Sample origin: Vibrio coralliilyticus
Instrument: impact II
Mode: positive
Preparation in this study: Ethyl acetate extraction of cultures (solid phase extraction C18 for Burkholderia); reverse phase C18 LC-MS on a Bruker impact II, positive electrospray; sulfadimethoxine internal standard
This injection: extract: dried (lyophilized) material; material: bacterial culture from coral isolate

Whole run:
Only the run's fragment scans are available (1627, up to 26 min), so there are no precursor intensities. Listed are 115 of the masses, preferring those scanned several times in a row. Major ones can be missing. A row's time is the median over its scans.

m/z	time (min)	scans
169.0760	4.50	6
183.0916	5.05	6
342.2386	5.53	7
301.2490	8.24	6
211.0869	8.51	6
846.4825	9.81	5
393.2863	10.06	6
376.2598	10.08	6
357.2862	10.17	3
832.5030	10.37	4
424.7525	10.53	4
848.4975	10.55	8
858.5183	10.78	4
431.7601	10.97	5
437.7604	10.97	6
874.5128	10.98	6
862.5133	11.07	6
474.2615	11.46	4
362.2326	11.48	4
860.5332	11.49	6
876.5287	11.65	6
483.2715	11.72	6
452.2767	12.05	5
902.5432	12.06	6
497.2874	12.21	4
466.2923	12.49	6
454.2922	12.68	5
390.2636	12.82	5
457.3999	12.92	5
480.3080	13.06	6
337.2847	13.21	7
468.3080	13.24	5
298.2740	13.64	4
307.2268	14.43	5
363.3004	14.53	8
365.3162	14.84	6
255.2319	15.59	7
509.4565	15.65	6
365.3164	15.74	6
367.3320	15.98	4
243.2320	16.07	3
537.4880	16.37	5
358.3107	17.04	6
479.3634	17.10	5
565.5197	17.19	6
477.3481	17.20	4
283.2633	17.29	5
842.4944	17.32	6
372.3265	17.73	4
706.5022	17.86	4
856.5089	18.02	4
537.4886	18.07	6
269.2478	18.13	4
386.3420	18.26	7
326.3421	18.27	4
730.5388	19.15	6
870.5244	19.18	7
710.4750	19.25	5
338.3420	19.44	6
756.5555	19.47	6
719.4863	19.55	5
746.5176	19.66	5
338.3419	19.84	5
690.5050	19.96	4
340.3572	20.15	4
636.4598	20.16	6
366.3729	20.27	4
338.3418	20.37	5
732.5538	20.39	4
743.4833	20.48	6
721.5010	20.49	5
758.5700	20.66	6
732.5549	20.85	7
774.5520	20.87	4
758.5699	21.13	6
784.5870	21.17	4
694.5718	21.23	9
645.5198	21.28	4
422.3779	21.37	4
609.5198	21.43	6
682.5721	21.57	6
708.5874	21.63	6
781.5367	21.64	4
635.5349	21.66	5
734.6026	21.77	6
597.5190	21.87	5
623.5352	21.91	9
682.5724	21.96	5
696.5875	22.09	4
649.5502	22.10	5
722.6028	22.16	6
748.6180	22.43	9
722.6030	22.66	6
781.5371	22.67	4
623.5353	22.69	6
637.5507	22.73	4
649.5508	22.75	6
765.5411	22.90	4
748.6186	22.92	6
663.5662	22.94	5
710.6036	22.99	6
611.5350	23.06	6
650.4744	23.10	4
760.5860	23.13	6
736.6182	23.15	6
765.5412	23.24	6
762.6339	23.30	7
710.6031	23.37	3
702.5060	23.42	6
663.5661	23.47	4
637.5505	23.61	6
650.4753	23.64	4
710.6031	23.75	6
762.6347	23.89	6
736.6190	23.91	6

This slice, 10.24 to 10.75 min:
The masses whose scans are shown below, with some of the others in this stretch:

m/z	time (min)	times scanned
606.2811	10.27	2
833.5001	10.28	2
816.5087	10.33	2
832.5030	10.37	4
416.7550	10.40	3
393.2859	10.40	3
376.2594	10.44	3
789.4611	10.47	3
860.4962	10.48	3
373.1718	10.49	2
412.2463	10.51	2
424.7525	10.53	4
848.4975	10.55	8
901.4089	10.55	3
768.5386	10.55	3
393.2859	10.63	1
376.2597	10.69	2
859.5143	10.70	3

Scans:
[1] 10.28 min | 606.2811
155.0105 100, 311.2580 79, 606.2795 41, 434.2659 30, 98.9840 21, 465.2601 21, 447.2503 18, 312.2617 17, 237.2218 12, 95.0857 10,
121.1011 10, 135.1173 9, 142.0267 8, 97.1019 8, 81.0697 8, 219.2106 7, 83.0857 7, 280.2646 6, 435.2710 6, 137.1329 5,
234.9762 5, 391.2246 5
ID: Neutral losses: C2H8NO4P to 465.2601. Low-mass fragments fit 135.1173 C10H15+, 121.1011 C9H13+, 97.1019 C7H13+, 95.0857 C7H11+, 81.0697 C6H9+. No confident formula. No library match.

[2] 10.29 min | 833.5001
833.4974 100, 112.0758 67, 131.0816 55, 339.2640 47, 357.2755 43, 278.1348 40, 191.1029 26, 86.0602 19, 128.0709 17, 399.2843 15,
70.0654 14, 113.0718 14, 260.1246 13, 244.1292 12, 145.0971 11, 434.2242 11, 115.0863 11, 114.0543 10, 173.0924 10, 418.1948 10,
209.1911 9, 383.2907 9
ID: Low-mass fragments fit 131.0816 C5H11N2O2+, 128.0709 C6H10NO2+, 112.0758 C6H10NO+, 86.0602 C4H8NO+, 70.0654 C4H8N+. Commonly read as 70.0654 (proline immonium), though other structures fit. No confident formula. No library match.

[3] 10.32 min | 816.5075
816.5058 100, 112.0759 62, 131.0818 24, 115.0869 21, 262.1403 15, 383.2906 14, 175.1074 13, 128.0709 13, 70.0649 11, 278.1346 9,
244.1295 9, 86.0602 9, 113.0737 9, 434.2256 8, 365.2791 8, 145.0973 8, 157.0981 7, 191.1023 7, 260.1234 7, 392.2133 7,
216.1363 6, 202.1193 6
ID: Low-mass fragments fit 131.0818 C5H11N2O2+, 128.0709 C6H10NO2+, 115.0869 C5H11N2O+, 112.0759 C6H10NO+, 70.0649 C4H8N+. Commonly read as 70.0649 (proline immonium), though other structures fit. No confident formula. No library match.

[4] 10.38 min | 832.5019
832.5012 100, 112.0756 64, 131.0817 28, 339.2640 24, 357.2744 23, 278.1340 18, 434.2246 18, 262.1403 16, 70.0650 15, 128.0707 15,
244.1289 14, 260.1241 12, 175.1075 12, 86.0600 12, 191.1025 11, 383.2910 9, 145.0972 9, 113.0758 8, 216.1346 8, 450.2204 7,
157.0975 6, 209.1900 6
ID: Ion C38H70N7O13+, likely [M+H]+ of C38H69N7O13; structure open. Class: Carboxylic acids and derivatives.

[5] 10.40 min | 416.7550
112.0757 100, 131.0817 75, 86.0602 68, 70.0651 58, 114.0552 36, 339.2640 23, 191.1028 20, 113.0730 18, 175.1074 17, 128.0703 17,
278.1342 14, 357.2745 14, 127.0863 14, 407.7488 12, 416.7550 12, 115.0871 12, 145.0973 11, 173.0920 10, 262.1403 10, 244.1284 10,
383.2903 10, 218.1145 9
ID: Low-mass fragments fit 131.0817 C5H11N2O2+, 114.0552 C5H8NO2+, 112.0757 C6H10NO+, 86.0602 C4H8NO+, 70.0651 C4H8N+. Commonly read as 70.0651 (proline immonium), though other structures fit. No confident formula. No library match.

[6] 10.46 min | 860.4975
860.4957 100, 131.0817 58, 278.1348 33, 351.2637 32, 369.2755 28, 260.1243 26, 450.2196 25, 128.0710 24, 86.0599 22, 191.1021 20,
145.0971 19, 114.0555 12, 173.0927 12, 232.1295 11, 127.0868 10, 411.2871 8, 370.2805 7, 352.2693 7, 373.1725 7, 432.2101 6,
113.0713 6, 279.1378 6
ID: Best ion formula, uncertain: C39H70N7O14+. Class: Carboxylic acids and derivatives.

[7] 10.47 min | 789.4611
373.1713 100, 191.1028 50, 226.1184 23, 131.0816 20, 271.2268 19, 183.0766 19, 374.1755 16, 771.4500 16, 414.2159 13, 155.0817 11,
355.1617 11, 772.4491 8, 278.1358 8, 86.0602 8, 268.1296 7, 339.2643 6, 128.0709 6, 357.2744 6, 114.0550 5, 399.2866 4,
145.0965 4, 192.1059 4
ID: Neutral losses: H2O to 771.4500. Low-mass fragments fit 155.0817 C7H11N2O2+, 131.0816 C5H11N2O2+, 128.0709 C6H10NO2+, 86.0602 C4H8NO+. No confident formula. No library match.

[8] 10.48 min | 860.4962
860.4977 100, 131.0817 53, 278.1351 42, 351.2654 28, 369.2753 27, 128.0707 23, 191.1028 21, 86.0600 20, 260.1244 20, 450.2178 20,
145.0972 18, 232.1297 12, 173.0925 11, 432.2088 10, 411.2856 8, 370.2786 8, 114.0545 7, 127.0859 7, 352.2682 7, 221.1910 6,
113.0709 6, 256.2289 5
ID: Best ion formula, uncertain: C39H70N7O14+. Class: Carboxylic acids and derivatives.

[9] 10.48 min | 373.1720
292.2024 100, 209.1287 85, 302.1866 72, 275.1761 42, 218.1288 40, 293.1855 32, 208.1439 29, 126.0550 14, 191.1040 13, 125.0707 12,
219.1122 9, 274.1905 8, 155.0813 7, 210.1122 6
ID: Low-mass fragments fit 155.0813 C7H11N2O2+, 126.0550 C6H8NO2+. No confident formula. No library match.

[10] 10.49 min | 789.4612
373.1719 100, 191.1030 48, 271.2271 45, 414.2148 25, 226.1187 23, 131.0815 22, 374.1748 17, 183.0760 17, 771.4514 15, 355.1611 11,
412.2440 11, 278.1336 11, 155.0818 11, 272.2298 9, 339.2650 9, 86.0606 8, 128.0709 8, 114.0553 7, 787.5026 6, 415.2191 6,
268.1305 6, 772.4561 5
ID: Neutral losses: H2O to 771.4514. Low-mass fragments fit 155.0818 C7H11N2O2+, 131.0815 C5H11N2O2+, 128.0709 C6H10NO2+, 114.0553 C5H8NO2+, 86.0606 C4H8NO+. No confident formula. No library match.

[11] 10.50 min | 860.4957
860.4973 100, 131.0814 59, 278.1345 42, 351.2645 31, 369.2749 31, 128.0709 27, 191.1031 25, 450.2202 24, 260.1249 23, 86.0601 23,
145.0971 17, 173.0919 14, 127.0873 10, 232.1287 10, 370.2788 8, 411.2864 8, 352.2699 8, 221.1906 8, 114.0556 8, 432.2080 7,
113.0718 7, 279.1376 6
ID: Best ion formula, uncertain: C39H70N7O14+. Class: Carboxylic acids and derivatives.

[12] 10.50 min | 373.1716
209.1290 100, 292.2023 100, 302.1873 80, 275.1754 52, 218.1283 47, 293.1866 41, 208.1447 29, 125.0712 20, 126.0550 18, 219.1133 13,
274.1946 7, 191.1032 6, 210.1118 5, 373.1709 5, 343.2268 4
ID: Low-mass fragments fit 126.0550 C6H8NO2+, 125.0712 C6H9N2O+. No confident formula. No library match.

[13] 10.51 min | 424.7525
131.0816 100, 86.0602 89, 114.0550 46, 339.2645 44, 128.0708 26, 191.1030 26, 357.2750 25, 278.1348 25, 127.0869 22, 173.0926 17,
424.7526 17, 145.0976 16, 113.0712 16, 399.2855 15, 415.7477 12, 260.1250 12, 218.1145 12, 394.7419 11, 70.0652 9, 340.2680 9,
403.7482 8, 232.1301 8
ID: Neutral losses: CH2O to 394.7419. Low-mass fragments fit 131.0816 C5H11N2O2+, 128.0708 C6H10NO2+, 127.0869 C6H11N2O+, 114.0550 C5H8NO2+, 86.0602 C4H8NO+. No confident formula. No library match.

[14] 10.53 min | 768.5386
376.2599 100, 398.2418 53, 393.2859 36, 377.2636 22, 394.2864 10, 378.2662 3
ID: [2M+NH4]+ of C21H33N3O3; best candidate, uncertain: CC(C)(C)C(=O)Nc1cc(NC(=O)C(C)(C)C)cc(NC(=O)C(C)(C)C)c1. Class: Benzene and substituted derivatives. Another ion of the same compound would help confirm this.

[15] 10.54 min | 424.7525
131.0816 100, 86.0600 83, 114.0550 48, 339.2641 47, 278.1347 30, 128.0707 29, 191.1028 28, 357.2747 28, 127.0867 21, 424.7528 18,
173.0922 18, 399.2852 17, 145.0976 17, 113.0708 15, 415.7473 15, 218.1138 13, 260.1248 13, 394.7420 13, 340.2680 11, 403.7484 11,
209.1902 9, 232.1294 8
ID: Neutral losses: CH2O to 394.7420. Low-mass fragments fit 131.0816 C5H11N2O2+, 128.0707 C6H10NO2+, 127.0867 C6H11N2O+, 114.0550 C5H8NO2+, 86.0600 C4H8NO+. No confident formula. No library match.

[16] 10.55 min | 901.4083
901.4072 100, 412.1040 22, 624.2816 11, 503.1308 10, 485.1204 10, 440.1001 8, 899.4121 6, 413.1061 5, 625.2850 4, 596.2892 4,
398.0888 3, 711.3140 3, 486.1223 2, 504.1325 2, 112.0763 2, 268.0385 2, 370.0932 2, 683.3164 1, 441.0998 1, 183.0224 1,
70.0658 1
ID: Low-mass fragments fit 112.0763 C6H10NO+, 70.0658 C4H8N+. No confident formula. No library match.

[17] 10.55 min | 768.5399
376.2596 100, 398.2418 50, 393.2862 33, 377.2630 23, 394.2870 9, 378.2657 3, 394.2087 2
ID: Best ion formula, uncertain: C42H70N7O6+. Another ion of the same compound would help confirm this.

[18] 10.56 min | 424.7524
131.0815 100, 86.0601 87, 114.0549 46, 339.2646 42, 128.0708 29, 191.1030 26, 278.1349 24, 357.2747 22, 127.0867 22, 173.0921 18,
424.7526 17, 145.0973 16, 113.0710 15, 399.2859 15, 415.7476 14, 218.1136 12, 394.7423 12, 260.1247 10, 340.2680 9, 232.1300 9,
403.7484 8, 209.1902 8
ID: Neutral losses: CH2O to 394.7423. Low-mass fragments fit 131.0815 C5H11N2O2+, 128.0708 C6H10NO2+, 127.0867 C6H11N2O+, 114.0549 C5H8NO2+, 86.0601 C4H8NO+. No confident formula. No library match.

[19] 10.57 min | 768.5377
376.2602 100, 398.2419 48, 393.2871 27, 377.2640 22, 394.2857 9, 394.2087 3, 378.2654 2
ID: [2M+NH4]+ of C21H33N3O3; best candidate, uncertain: CC(C)(C)C(=O)Nc1cc(NC(=O)C(C)(C)C)cc(NC(=O)C(C)(C)C)c1. Another ion of the same compound would help confirm this.

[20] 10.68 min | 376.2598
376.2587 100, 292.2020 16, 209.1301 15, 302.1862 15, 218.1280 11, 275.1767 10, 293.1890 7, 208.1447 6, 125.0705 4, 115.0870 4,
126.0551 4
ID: [M+H]+ of C21H33N3O3; best candidate, uncertain: CC(C)(C)C(=O)Nc1cc(NC(=O)C(C)(C)C)cc(NC(=O)C(C)(C)C)c1. Class: Benzene and substituted derivatives.
Possible structures for C21H33N3O3 [M+H]+ (probability):
CC(C)(C)C(=O)Nc1cc(NC(=O)C(C)(C)C)cc(NC(=O)C(C)(C)C)c1: 70%
something else: 30%

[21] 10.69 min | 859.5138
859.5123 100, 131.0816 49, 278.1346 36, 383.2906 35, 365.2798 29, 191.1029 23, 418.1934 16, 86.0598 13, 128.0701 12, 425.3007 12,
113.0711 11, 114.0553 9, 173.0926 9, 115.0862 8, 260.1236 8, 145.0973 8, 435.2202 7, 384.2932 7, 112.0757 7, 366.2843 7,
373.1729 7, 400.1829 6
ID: Low-mass fragments fit 131.0816 C5H11N2O2+, 115.0862 C5H11N2O+, 114.0553 C5H8NO2+, 113.0711 C5H9N2O+, 86.0598 C4H8NO+. No confident formula. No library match.

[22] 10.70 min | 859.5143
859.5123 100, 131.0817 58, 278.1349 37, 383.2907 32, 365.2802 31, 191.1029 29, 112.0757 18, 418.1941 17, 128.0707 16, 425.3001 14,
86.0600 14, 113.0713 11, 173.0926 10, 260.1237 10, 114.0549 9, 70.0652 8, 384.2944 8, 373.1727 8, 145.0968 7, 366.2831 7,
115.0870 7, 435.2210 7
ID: Low-mass fragments fit 131.0817 C5H11N2O2+, 128.0707 C6H10NO2+, 113.0713 C5H9N2O+, 112.0757 C6H10NO+, 86.0600 C4H8NO+. No confident formula. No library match.

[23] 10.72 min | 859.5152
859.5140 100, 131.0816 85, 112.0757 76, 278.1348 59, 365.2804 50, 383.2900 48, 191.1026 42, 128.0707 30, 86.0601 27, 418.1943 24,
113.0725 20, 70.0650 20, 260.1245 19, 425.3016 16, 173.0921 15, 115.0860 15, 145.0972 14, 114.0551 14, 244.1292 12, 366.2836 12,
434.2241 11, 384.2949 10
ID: Best ion formula, uncertain: C39H71N8O13+. Another ion of the same compound would help confirm this.

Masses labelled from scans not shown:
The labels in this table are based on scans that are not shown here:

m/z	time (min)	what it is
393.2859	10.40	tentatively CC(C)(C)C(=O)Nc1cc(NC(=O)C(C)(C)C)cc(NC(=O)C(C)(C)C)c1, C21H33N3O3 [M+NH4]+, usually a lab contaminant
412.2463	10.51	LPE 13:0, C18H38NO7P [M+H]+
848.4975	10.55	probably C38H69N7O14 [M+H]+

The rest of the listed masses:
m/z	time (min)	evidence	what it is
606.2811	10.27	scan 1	unknown
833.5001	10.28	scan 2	unknown
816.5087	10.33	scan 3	unknown
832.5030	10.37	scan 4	probably C38H69N7O13 [M+H]+
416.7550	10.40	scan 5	unknown
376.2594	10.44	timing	probably [M+H]+ of the molecule that gives 393.2859 (C21H33N3O3), usually a lab contaminant
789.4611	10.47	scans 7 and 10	unknown
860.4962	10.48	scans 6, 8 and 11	tentatively C39H70N7O14+
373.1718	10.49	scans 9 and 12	unknown
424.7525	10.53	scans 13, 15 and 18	unknown
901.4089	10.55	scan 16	unknown
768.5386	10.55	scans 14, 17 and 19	tentatively CC(C)(C)C(=O)Nc1cc(NC(=O)C(C)(C)C)cc(NC(=O)C(C)(C)C)c1, C21H33N3O3 [2M+NH4]+, usually a lab contaminant
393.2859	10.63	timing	probably [M+NH4]+ of the molecule that gives 376.2597 (C21H33N3O3), usually a lab contaminant
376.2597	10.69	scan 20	tentatively CC(C)(C)C(=O)Nc1cc(NC(=O)C(C)(C)C)cc(NC(=O)C(C)(C)C)c1, C21H33N3O3 [M+H]+, usually a lab contaminant
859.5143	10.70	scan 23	tentatively C39H71N8O13+

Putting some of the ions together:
- At 10.40 min, 2 masses probably come from one molecule, tentatively CC(C)(C)C(=O)Nc1cc(NC(=O)C(C)(C)C)cc(NC(=O)C(C)(C)C)c1 (C21H33N3O3), usually a lab contaminant: 393.2859 [M+NH4]+ and 376.2594 [M+H]+.
- At 10.69 min, 2 masses probably come from one molecule, tentatively CC(C)(C)C(=O)Nc1cc(NC(=O)C(C)(C)C)cc(NC(=O)C(C)(C)C)c1 (C21H33N3O3), usually a lab contaminant: 376.2597 [M+H]+ and 393.2859 [M+NH4]+.